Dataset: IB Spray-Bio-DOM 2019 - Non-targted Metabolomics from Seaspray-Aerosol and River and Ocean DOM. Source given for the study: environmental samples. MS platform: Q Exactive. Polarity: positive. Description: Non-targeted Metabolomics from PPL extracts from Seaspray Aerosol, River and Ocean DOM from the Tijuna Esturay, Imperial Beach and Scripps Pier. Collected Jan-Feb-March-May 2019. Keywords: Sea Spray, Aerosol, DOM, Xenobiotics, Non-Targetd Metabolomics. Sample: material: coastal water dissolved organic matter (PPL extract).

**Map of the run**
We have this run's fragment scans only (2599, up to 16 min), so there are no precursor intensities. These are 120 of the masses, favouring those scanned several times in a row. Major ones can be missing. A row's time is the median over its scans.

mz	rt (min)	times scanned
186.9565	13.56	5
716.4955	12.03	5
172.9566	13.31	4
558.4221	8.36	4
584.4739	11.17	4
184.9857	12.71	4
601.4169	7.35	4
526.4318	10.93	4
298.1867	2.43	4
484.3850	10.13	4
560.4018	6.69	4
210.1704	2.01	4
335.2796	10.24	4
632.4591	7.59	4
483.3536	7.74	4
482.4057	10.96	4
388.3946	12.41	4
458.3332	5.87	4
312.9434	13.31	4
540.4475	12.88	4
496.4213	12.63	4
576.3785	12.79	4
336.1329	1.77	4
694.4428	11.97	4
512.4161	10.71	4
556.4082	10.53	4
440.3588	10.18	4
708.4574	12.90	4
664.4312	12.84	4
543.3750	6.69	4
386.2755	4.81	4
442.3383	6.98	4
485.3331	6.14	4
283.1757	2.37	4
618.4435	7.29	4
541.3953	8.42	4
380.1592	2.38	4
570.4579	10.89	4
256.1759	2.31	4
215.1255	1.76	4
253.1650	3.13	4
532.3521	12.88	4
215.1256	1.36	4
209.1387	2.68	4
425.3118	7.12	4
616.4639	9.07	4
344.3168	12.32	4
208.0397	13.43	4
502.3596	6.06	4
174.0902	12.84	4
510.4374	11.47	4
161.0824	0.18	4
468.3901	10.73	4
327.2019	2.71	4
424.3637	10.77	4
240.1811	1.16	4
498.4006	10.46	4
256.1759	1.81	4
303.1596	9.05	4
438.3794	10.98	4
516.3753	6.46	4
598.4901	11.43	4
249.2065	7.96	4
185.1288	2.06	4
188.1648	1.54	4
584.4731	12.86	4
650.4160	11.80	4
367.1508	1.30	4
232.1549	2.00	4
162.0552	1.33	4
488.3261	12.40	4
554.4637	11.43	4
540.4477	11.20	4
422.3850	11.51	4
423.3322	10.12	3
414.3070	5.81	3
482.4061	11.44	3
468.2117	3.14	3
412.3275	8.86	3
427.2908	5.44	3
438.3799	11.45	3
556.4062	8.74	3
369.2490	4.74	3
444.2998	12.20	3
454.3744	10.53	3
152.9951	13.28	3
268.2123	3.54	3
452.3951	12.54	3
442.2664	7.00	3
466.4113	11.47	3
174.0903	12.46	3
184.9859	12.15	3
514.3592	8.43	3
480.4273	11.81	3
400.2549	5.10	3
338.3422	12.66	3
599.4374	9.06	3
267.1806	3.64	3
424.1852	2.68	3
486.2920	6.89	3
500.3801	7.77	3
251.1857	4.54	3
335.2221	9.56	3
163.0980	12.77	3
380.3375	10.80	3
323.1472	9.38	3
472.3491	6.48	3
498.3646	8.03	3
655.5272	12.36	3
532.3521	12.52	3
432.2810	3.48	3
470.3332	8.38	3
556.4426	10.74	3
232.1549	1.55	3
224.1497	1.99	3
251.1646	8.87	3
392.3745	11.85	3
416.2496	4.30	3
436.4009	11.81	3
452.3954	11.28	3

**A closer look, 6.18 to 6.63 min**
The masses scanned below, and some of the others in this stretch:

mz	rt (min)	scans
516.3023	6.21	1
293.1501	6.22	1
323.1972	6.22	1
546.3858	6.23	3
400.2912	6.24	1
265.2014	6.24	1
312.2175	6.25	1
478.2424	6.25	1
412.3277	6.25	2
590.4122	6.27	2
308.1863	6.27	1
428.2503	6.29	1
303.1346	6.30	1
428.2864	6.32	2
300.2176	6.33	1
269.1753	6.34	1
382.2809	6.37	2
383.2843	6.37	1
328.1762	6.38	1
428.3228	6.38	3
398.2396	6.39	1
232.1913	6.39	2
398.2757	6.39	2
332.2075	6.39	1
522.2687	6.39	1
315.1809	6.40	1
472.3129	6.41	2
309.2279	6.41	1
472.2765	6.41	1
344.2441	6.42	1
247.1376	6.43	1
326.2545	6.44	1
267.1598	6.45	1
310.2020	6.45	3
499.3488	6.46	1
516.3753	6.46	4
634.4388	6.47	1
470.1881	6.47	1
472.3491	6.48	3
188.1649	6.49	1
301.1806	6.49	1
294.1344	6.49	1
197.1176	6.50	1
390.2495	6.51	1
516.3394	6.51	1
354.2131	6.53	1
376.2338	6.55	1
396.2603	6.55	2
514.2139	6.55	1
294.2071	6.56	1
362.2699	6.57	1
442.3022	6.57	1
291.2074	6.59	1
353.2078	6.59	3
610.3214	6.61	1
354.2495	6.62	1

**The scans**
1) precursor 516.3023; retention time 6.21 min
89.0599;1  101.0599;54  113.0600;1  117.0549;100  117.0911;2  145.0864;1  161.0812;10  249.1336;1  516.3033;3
Likely formula C22H42O12 ([M+NH4]+, ion C22H46NO12+). (p = 0.98). Likely class: Carboxylic acids and derivatives.
Peak formulas, by exact mass: 516.3033 = C22H46NO12+ precursor; 161.0812 = C7H13O4+; 117.0549 = C5H9O3+; 101.0599 = C5H9O2+
Chance of each structure for C22H42O12 [M+NH4]+: CCOC(=O)CCOCCOCCOCCOCCOCCOCCOCCOCC(=O)OC: 0.06; COC(=O)COCCOCCOCCOCCOCCOCCOCCOCCOCC(C)=O (in silico): 0.05; COC(=O)CCCOCCOCCOCCOCCOCCOCCOCCOCC(=O)OC (in silico): 0.03; other: 0.86

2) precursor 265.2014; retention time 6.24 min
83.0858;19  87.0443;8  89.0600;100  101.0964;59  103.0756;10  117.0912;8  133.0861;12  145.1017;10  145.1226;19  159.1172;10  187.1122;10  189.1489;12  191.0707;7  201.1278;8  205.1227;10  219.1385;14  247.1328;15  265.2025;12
Likely formula C13H28O5 ([M+H]+, ion C13H29O5+). (p = 0.99). Likely class: Organooxygen compounds.
Peak formulas, by exact mass: 265.2025 = C13H29O5+ precursor; 189.1489 = C10H21O3+ (loss of C3H8O2); 145.1226 = C8H17O2+ (loss of C5H12O3); 145.1017 = C11H13+; 117.0912 = C6H13O2+ (loss of C7H16O3); 103.0756 = C5H11O2+ (loss of C8H18O3); 101.0964 = C6H13O+ (loss of C7H16O4); 89.0600 = C4H9O2+ (loss of C9H20O3); 87.0443 = C4H7O2+; 83.0858 = C6H11+

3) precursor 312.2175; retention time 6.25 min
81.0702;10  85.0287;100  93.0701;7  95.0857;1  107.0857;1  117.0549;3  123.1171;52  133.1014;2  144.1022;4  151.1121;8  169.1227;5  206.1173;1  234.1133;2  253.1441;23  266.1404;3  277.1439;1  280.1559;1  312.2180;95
Fragments are those of a acylcarnitine. Mass fits CAR 10:2, C17H29NO4, as [M+H]+.
Peak formulas, by exact mass: 312.2180 = C17H30NO4+ precursor; 253.1441 = C14H21O4+ (loss of C3H9N); 169.1227 = C10H17O2+ (loss of C7H13NO2); 151.1121 = C10H15O+ (loss of C7H15NO3); 123.1171 = C9H15+ (loss of C8H15NO4); 93.0701 = C7H9+; 85.0287 = C4H5O2+; 81.0702 = C6H9+

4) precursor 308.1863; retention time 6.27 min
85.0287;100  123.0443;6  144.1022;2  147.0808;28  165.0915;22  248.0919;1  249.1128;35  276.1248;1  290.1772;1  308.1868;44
Composition C17H26NO4+; not identified further. (p = 1.00).
Peak formulas, by exact mass: 308.1868 = C17H26NO4+ precursor; 249.1128 = C14H17O4+ (loss of C3H9N); 165.0915 = C10H13O2+ (loss of C7H13NO2); 147.0808 = C10H11O+ (loss of C7H15NO3); 123.0443 = C7H7O2+ (loss of C10H19NO2); 85.0287 = C4H5O2+

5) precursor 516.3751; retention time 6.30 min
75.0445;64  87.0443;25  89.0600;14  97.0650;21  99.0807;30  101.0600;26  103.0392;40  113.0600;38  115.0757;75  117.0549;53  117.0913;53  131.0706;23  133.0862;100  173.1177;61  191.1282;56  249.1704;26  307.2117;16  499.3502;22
Likely formula C24H50O10 ([M+NH4]+, ion C24H54NO10+). (p = 0.93).
Peak formulas, by exact mass: 249.1704 = C12H25O5+; 191.1282 = C9H19O4+; 173.1177 = C9H17O3+; 131.0706 = C6H11O3+; 117.0913 = C6H13O2+; 117.0549 = C5H9O3+; 115.0757 = C6H11O2+; 113.0600 = C6H9O2+; 103.0392 = C4H7O3+; 101.0600 = C5H9O2+; 99.0807 = C6H11O+; 97.0650 = C6H9O+; 89.0600 = C4H9O2+; 87.0443 = C4H7O2+; 75.0445 = C3H7O2+

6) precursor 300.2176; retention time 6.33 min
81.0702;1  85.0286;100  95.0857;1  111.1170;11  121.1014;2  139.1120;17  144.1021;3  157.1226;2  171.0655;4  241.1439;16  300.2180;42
[M+H]+ of CAR 9:1, C16H29NO4 (rule-based lipid annotation). Double-bond position and branching are not determined.
Peak formulas, by exact mass: 300.2180 = C16H30NO4+ precursor; 241.1439 = C13H21O4+ (loss of C3H9N); 139.1120 = C9H15O+ (loss of C7H15NO3); 111.1170 = C8H15+ (loss of C8H15NO4); 85.0286 = C4H5O2+

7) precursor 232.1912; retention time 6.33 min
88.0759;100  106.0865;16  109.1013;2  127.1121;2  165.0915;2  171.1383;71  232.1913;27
Composition C12H26NO3+; not identified further. (p = 1.00). Likely class: Fatty Acyls.
Peak formulas, by exact mass: 232.1913 = C12H26NO3+ precursor; 171.1383 = C10H19O2+ (loss of C2H7NO); 106.0865 = C4H12NO2+ (loss of C8H14O); 88.0759 = C4H10NO+ (loss of C8H16O2)

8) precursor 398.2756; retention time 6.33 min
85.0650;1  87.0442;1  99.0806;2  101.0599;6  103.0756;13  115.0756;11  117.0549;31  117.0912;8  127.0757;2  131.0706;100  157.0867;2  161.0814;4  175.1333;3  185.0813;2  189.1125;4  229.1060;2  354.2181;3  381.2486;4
Likely formula C18H36O8 ([M+NH4]+, ion C18H40NO8+). (p = 0.98).
Peak formulas, by exact mass: 189.1125 = C9H17O4+; 131.0706 = C6H11O3+; 117.0912 = C6H13O2+; 117.0549 = C5H9O3+; 115.0756 = C6H11O2+; 103.0756 = C5H11O2+; 101.0599 = C5H9O2+

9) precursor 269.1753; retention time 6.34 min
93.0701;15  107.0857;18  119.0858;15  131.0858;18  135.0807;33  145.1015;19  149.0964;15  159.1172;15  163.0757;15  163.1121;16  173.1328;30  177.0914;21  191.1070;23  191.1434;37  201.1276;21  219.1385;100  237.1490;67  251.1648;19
Likely formula C15H24O4 ([M+H]+, ion C15H25O4+). (p = 0.82).
Peak formulas, by exact mass: 251.1648 = C15H23O3+ (loss of H2O); 237.1490 = C14H21O3+ (loss of CH4O); 219.1385 = C14H19O2+; 201.1276 = C14H17O+; 191.1434 = C13H19O+ (loss of C2H6O3); 191.1070 = C12H15O2+; 173.1328 = C13H17+; 163.1121 = C11H15O+ (loss of C4H10O3); 159.1172 = C12H15+; 149.0964 = C10H13O+ (loss of C5H12O3); 145.1015 = C11H13+; 135.0807 = C9H11O+ (loss of C6H14O3); 131.0858 = C10H11+; 119.0858 = C9H11+ (loss of C6H14O4); 107.0857 = C8H11+ (loss of C7H14O4); 93.0701 = C7H9+ (loss of C8H16O4)

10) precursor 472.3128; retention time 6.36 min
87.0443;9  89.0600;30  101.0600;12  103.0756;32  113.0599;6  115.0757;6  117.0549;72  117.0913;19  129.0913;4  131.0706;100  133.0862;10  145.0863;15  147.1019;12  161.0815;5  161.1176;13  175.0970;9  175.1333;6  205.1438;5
Likely formula C21H42O10 ([M+NH4]+, ion C21H46NO10+). (p = 0.99). Likely class: Carboxylic acids and derivatives.
Peak formulas, by exact mass: 205.1438 = C10H21O4+; 175.1333 = C9H19O3+; 175.0970 = C8H15O4+; 161.1176 = C8H17O3+; 161.0815 = C7H13O4+; 147.1019 = C7H15O3+; 145.0863 = C7H13O3+; 131.0706 = C6H11O3+; 129.0913 = C7H13O2+; 117.0913 = C6H13O2+; 117.0549 = C5H9O3+; 115.0757 = C6H11O2+; 113.0599 = C6H9O2+; 103.0756 = C5H11O2+; 101.0600 = C5H9O2+; 89.0600 = C4H9O2+; 87.0443 = C4H7O2+
Chance of each structure for C21H42O10 [M+NH4]+: COC(=O)CCOCCOCCOCCOCCOCCOCCOCCOC(C)C: 0.25; CCOCCOCCOCCOCCOCCOCCOCCOCCC(=O)OCC: 0.12; CCCOCCOCCOCCOCCOCCOCCOCCOCCC(=O)OC: 0.03; other: 0.60

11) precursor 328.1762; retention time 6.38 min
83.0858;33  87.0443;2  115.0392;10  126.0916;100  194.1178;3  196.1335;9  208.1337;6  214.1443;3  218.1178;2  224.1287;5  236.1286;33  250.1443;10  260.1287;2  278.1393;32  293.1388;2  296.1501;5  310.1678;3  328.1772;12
Composition C16H26NO6+; not identified further. (p = 0.96).
Peak formulas, by exact mass: 328.1772 = C16H26NO6+ precursor; 296.1501 = C15H22NO5+ (loss of CH4O); 278.1393 = C15H20NO4+; 250.1443 = C14H20NO3+ (loss of C2H6O3); 236.1286 = C13H18NO3+ (loss of C3H8O3); 224.1287 = C12H18NO3+ (loss of C4H8O3); 208.1337 = C12H18NO2+ (loss of C4H8O4); 196.1335 = C11H18NO2+ (loss of C5H8O4); 126.0916 = C7H12NO+; 115.0392 = C5H7O3+; 83.0858 = C6H11+

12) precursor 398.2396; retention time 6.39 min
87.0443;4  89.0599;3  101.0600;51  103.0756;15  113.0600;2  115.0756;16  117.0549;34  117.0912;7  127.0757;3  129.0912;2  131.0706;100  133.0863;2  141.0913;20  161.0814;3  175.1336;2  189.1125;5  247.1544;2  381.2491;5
Likely formula C17H32O9 ([M+NH4]+, ion C17H36NO9+). (p = 0.96). Likely class: Carboxylic acids and derivatives.
Peak formulas, by exact mass: 189.1125 = C9H17O4+; 141.0913 = C8H13O2+; 131.0706 = C6H11O3+; 117.0912 = C6H13O2+; 117.0549 = C5H9O3+; 115.0756 = C6H11O2+; 103.0756 = C5H11O2+; 101.0600 = C5H9O2+; 87.0443 = C4H7O2+

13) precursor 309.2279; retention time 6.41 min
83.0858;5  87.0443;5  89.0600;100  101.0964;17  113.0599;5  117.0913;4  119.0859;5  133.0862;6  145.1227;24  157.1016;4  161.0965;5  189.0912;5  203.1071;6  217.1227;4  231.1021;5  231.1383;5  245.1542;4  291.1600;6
Likely formula C15H32O6 ([M+H]+, ion C15H33O6+). (p = 0.99). Likely class: Organooxygen compounds.
Peak formulas, by exact mass: 161.0965 = C11H13O+; 157.1016 = C12H13+; 145.1227 = C8H17O2+ (loss of C7H16O4); 119.0859 = C9H11+; 117.0913 = C6H13O2+ (loss of C9H20O4); 113.0599 = C6H9O2+; 101.0964 = C6H13O+; 89.0600 = C4H9O2+; 87.0443 = C4H7O2+; 83.0858 = C6H11+

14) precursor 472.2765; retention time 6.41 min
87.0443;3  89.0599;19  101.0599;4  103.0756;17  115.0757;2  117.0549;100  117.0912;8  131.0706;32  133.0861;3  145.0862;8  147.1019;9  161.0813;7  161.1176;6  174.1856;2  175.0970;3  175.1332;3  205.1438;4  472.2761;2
Likely formula C20H38O11 ([M+NH4]+, ion C20H42NO11+). (p = 0.97). Likely class: Carboxylic acids and derivatives.
Peak formulas, by exact mass: 472.2761 = C20H42NO11+ precursor; 161.1176 = C8H17O3+; 161.0813 = C7H13O4+; 147.1019 = C7H15O3+; 145.0862 = C7H13O3+; 131.0706 = C6H11O3+; 117.0912 = C6H13O2+; 117.0549 = C5H9O3+; 103.0756 = C5H11O2+; 101.0599 = C5H9O2+; 89.0599 = C4H9O2+
Chance of each structure for C20H38O11 [M+NH4]+: CCOC(=O)CCOCCOCCOCCOCCOCCOCCOCC(=O)OC: 0.17; COC(=O)CCOCCOCCOCCOCCOCCOCCOCCC(=O)OC: 0.16; CCOC(=O)COCCOCCOCCOCCOCCOCCOCC(=O)OCC: 0.09; other: 0.58

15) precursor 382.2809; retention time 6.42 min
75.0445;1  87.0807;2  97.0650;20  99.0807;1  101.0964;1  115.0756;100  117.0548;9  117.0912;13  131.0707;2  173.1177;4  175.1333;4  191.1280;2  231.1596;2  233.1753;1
Likely formula C18H36O7 ([M+NH4]+, ion C18H40NO7+). (p = 0.99). Likely class: Organooxygen compounds.
Peak formulas, by exact mass: 175.1333 = C9H19O3+; 173.1177 = C9H17O3+; 117.0912 = C6H13O2+; 117.0548 = C5H9O3+; 115.0756 = C6H11O2+; 97.0650 = C6H9O+
Chance of each structure for C18H36O7 [M+NH4]+: CC(O)COC(C)COC(C)COC(C)COC(C)COCC1CO1 (in silico): 0.07; CC(O)COC(C)COCC(C)OCC(C)OCC1COC(C)(C)O1: 0.04; CC(=O)COCC(C)OCC(C)OCC(C)OCC(C)OCC(C)O (in silico): 0.03; other: 0.86

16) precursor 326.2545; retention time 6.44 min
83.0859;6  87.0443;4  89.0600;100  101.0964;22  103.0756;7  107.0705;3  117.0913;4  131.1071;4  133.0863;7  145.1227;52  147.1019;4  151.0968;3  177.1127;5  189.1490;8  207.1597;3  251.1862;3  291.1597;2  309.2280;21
Elutes with scan 13, and together they fit one molecule, C15H32O6, as [M+H]+ there and [M+NH4]+ here. That would make the ion C15H36NO6+.
Peak formulas, by exact mass: 309.2280 = C15H33O6+ (loss of NH3); 177.1127 = C8H17O4+; 145.1227 = C8H17O2+; 131.1071 = C7H15O2+; 103.0756 = C5H11O2+; 101.0964 = C6H13O+; 89.0600 = C4H9O2+; 83.0859 = C6H11+
Chance of each structure for C15H32O6 [M+NH4]+: CCCCOCCOCCOCCOCCOCCCO (in silico): 0.09; CCCCOCCOCCOCCOCCOCC(C)O (in silico): 0.03; other: 0.88

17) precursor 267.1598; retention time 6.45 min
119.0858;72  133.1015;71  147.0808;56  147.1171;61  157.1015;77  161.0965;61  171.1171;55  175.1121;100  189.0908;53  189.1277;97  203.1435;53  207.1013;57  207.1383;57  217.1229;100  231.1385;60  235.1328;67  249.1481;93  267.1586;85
Composition C15H23O4+; not identified further. (p = 1.00).
Peak formulas, by exact mass: 267.1586 = C15H23O4+ precursor; 249.1481 = C15H21O3+ (loss of H2O); 235.1328 = C14H19O3+ (loss of CH4O); 231.1385 = C15H19O2+ (loss of 2 H2O); 217.1229 = C14H17O2+; 207.1383 = C13H19O2+ (loss of C2H4O2); 207.1013 = C12H15O3+ (loss of C3H8O); 203.1435 = C14H19O+ (loss of CH2O2 + H2O); 189.1277 = C13H17O+ (loss of C2H6O3); 189.0908 = C12H13O2+; 175.1121 = C12H15O+ (loss of C3H8O3); 171.1171 = C13H15+; 161.0965 = C11H13O+ (loss of C4H10O3); 157.1015 = C12H13+; 147.1171 = C11H15+ (loss of C4H8O4); 147.0808 = C10H11O+ (loss of C5H12O3); 119.0858 = C9H11+ (loss of C6H12O4)

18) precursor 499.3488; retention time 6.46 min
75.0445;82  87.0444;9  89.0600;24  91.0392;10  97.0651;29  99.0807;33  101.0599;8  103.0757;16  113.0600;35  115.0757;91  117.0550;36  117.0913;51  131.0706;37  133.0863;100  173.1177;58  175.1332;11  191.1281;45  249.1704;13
Appears at about the same time as scan 5, and together they fit one molecule, C24H50O10, as [M+NH4]+ there and [M+H]+ here. That would make the ion C24H51O10+.
Peak formulas, by exact mass: 249.1704 = C12H25O5+; 191.1281 = C9H19O4+; 175.1332 = C9H19O3+; 173.1177 = C9H17O3+; 131.0706 = C6H11O3+; 117.0913 = C6H13O2+; 117.0550 = C5H9O3+; 115.0757 = C6H11O2+; 113.0600 = C6H9O2+; 103.0757 = C5H11O2+; 101.0599 = C5H9O2+; 99.0807 = C6H11O+; 97.0651 = C6H9O+; 91.0392 = C3H7O3+; 89.0600 = C4H9O2+; 87.0444 = C4H7O2+; 75.0445 = C3H7O2+

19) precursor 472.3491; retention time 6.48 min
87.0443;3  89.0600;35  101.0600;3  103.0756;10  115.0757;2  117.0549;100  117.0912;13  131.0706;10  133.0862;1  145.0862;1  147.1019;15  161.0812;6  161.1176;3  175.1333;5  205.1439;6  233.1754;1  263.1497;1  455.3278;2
Likely formula C22H46O9 ([M+NH4]+, ion C22H50NO9+). (p = 0.96). Likely class: Organooxygen compounds.
Peak formulas, by exact mass: 205.1439 = C10H21O4+; 175.1333 = C9H19O3+; 161.0812 = C7H13O4+; 147.1019 = C7H15O3+; 131.0706 = C6H11O3+; 117.0912 = C6H13O2+; 117.0549 = C5H9O3+; 103.0756 = C5H11O2+; 89.0600 = C4H9O2+

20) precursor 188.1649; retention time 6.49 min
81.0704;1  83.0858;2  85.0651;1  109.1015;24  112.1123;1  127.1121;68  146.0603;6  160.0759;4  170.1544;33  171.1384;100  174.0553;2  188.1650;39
Composition C10H22NO2+; not identified further. (p = 1.00).
Peak formulas, by exact mass: 188.1650 = C10H22NO2+ precursor; 171.1384 = C10H19O2+ (loss of NH3); 170.1544 = C10H20NO+ (loss of H2O); 127.1121 = C8H15O+ (loss of C2H7NO); 109.1015 = C8H13+

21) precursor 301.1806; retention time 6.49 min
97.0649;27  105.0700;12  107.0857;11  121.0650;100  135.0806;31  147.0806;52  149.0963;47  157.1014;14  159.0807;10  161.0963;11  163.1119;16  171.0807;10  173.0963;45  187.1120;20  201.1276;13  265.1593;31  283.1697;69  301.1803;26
Likely formula C19H24O3 ([M+H]+, ion C19H25O3+). (p = 0.98). Likely class: Steroids and steroid derivatives.
Peak formulas, by exact mass: 301.1803 = C19H25O3+ precursor; 283.1697 = C19H23O2+ (loss of H2O); 265.1593 = C19H21O+ (loss of 2 H2O); 201.1276 = C14H17O+ (loss of C5H8O2); 187.1120 = C13H15O+ (loss of C6H10O2); 173.0963 = C12H13O+ (loss of C7H12O2); 171.0807 = C12H11O+ (loss of C7H14O2); 163.1119 = C11H15O+ (loss of C8H10O2); 161.0963 = C11H13O+ (loss of C8H12O2); 159.0807 = C11H11O+ (loss of C8H14O2); 157.1014 = C12H13+ (loss of C7H12O3); 149.0963 = C10H13O+ (loss of C9H12O2); 147.0806 = C10H11O+ (loss of C9H14O2); 135.0806 = C9H11O+ (loss of C10H14O2); 121.0650 = C8H9O+ (loss of C11H16O2); 107.0857 = C8H11+ (loss of C11H14O3); 105.0700 = C8H9+ (loss of C11H16O3); 97.0649 = C6H9O+
Chance of each structure for C19H24O3 [M+H]+: CC12C=CC(=O)C=C1CCC1C2C(O)CC2(C)C(=O)CCC12: 0.15; CC12C=CC(=O)CC1=CC(O)C1C2CCC2(C)C(=O)CCC12: 0.04; CC12C=CC(=O)C=C1CCC1C2CC(O)C2(C)C(=O)CCC12: 0.03; 14-Hydroxyandrosta-1,4-diene-3,17-dione, CC12C=CC(=O)C=C1CCC1C2CCC2(C)C(=O)CCC12O: 0.03; other: 0.75

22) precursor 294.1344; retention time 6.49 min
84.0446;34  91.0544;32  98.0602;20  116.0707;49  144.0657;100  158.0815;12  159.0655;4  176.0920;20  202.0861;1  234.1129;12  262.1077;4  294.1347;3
Composition C15H20NO5+; not identified further. (p = 1.00). Likely class: Carboxylic acids and derivatives.
Peak formulas, by exact mass: 294.1347 = C15H20NO5+ precursor; 262.1077 = C14H16NO4+ (loss of CH4O); 234.1129 = C13H16NO3+ (loss of C2H4O2); 176.0920 = C7H14NO4+ (loss of C8H6O); 158.0815 = C7H12NO3+ (loss of C8H8O2); 144.0657 = C6H10NO3+ (loss of C9H10O2); 116.0707 = C5H10NO2+ (loss of C10H10O3); 98.0602 = C5H8NO+ (loss of C10H12O4); 91.0544 = C7H7+; 84.0446 = C4H6NO+

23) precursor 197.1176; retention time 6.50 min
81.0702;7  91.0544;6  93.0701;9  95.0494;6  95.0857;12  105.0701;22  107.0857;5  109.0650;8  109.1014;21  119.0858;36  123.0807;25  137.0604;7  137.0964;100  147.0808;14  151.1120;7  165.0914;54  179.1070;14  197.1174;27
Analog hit: Methyl jasmonate | CCC=CCC1C(=O)CCC1CC(=O)OC | [M+H]+ | delta -28.0313 | -C2H4. Likely C11H16O3, observed as [M+H]+. The link is tentative.
Peak formulas, by exact mass: 197.1174 = C11H17O3+ precursor; 179.1070 = C11H15O2+ (loss of H2O); 165.0914 = C10H13O2+ (loss of CH4O); 151.1120 = C10H15O+ (loss of CH2O2); 147.0808 = C10H11O+; 137.0964 = C9H13O+ (loss of C2H4O2); 137.0604 = C8H9O2+ (loss of C3H8O); 123.0807 = C8H11O+ (loss of C3H6O2); 119.0858 = C9H11+ (loss of C2H6O3); 109.1014 = C8H13+ (loss of C3H4O3); 109.0650 = C7H9O+ (loss of C4H8O2); 107.0857 = C8H11+ (loss of C3H6O3); 105.0701 = C8H9+ (loss of C3H8O3); 95.0857 = C7H11+ (loss of C4H6O3); 95.0494 = C6H7O+ (loss of C5H10O2); 93.0701 = C7H9+ (loss of C4H8O3); 91.0544 = C7H7+ (loss of C4H10O3); 81.0702 = C6H9+ (loss of C5H8O3)

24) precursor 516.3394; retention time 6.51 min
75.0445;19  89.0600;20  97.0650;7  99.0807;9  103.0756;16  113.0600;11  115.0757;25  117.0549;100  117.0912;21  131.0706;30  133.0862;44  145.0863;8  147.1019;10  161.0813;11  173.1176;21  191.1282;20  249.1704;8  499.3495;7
Likely formula C23H46O11 ([M+NH4]+, ion C23H50NO11+). (p = 0.98).
Peak formulas, by exact mass: 249.1704 = C12H25O5+; 191.1282 = C9H19O4+; 173.1176 = C9H17O3+; 161.0813 = C7H13O4+; 147.1019 = C7H15O3+; 145.0863 = C7H13O3+; 131.0706 = C6H11O3+; 117.0912 = C6H13O2+; 117.0549 = C5H9O3+; 115.0757 = C6H11O2+; 113.0600 = C6H9O2+; 103.0756 = C5H11O2+; 99.0807 = C6H11O+; 97.0650 = C6H9O+; 89.0600 = C4H9O2+; 75.0445 = C3H7O2+

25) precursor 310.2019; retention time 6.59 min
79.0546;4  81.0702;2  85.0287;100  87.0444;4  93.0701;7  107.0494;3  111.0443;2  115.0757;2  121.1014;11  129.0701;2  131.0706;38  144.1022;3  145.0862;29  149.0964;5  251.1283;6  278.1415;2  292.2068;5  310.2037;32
acylcarnitine; CAR 10:3; C17H27NO4; [M+H]+.
Peak formulas, by exact mass: 310.2037 = C17H28NO4+ precursor; 251.1283 = C14H19O4+ (loss of C3H9N); 149.0964 = C10H13O+ (loss of C7H15NO3); 145.0862 = C7H13O3+ (loss of C10H15NO); 131.0706 = C6H11O3+ (loss of C11H17NO); 121.1014 = C9H13+ (loss of C8H15NO4); 93.0701 = C7H9+; 85.0287 = C4H5O2+; 79.0546 = C6H7+

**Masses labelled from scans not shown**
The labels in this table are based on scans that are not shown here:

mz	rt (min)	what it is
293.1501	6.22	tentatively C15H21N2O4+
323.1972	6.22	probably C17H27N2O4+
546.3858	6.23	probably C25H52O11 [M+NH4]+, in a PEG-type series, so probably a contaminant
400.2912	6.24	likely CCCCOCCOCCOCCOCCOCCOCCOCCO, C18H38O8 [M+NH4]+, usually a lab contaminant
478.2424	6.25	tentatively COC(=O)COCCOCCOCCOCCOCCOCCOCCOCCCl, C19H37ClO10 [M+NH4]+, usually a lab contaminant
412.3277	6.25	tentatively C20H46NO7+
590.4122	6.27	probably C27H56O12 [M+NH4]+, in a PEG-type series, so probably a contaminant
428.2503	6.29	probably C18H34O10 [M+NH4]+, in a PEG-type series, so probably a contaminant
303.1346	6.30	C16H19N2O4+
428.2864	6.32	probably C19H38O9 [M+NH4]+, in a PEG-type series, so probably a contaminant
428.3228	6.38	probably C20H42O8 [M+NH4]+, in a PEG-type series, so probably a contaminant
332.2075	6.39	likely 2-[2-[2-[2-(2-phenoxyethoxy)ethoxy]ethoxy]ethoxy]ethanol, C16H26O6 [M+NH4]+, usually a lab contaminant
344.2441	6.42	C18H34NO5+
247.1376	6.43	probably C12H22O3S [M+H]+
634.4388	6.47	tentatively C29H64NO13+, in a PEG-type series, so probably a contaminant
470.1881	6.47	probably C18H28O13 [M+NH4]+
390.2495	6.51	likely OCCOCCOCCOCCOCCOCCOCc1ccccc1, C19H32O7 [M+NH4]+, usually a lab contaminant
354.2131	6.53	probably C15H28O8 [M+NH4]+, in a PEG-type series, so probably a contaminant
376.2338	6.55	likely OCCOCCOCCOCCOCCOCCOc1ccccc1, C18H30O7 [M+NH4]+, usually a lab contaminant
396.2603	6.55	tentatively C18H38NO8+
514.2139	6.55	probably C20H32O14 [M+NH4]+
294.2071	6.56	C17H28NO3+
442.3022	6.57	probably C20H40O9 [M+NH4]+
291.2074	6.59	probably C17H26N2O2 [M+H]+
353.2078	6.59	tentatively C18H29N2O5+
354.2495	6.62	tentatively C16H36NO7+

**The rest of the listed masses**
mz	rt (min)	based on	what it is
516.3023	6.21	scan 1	probably C22H42O12 [M+NH4]+, in a PEG-type series, so probably a contaminant
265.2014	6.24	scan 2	probably C13H28O5 [M+H]+
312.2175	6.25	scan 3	CAR 10:2, C17H29NO4 [M+H]+
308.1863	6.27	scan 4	C17H26NO4+
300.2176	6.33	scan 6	CAR 9:1, C16H29NO4 [M+H]+
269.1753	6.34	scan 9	probably C15H24O4 [M+H]+
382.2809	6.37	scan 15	probably C18H36O7 [M+NH4]+
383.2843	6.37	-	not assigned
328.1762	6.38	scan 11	C16H26NO6+
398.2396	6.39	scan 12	probably C17H32O9 [M+NH4]+, in a PEG-type series, so probably a contaminant
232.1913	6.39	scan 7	C12H26NO3+
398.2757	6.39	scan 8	probably C18H36O8 [M+NH4]+
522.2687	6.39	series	probably a PEG-type polymer or detergent, in a series with steps of C2H4O
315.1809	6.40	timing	probably [M+H]+ of the molecule that gives 332.2075 (C16H26O6), usually a lab contaminant
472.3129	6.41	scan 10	probably C21H42O10 [M+NH4]+, in a PEG-type series, so probably a contaminant
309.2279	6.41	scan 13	probably C15H32O6 [M+H]+
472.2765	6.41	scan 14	probably C20H38O11 [M+NH4]+, in a PEG-type series, so probably a contaminant
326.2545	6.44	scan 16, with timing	probably [M+NH4]+ of the molecule that gives 309.2279 (C15H32O6)
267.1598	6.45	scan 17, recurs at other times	C15H23O4+ (perhaps background, or a peak's tail)
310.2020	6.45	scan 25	CAR 10:3, C17H27NO4 [M+H]+
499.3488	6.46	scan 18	probably C24H50O10 [M+H]+
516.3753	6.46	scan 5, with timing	probably [M+NH4]+ of the molecule that gives 499.3488 (C24H50O10)
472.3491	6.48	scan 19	probably C22H46O9 [M+NH4]+, in a PEG-type series, so probably a contaminant
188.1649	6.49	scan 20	C10H22NO2+
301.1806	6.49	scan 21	probably C19H24O3 [M+H]+
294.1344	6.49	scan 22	C15H20NO5+
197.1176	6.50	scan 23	probably C11H16O3 [M+H]+
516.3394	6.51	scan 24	probably C23H46O11 [M+NH4]+, in a PEG-type series, so probably a contaminant
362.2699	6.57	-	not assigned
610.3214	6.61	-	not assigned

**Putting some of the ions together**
- At 6.39 min, 2 masses probably come from one molecule, likely 2-[2-[2-[2-(2-phenoxyethoxy)ethoxy]ethoxy]ethoxy]ethanol (C16H26O6), usually a lab contaminant: 332.2075 [M+NH4]+ and 315.1809 [M+H]+.
- At 6.41 min, 2 masses probably come from one molecule, C15H32O6: 309.2279 [M+H]+ and 326.2545 [M+NH4]+.
- At 6.46 min, 2 masses probably come from one molecule, C24H50O10: 499.3488 [M+H]+ and 516.3753 [M+NH4]+.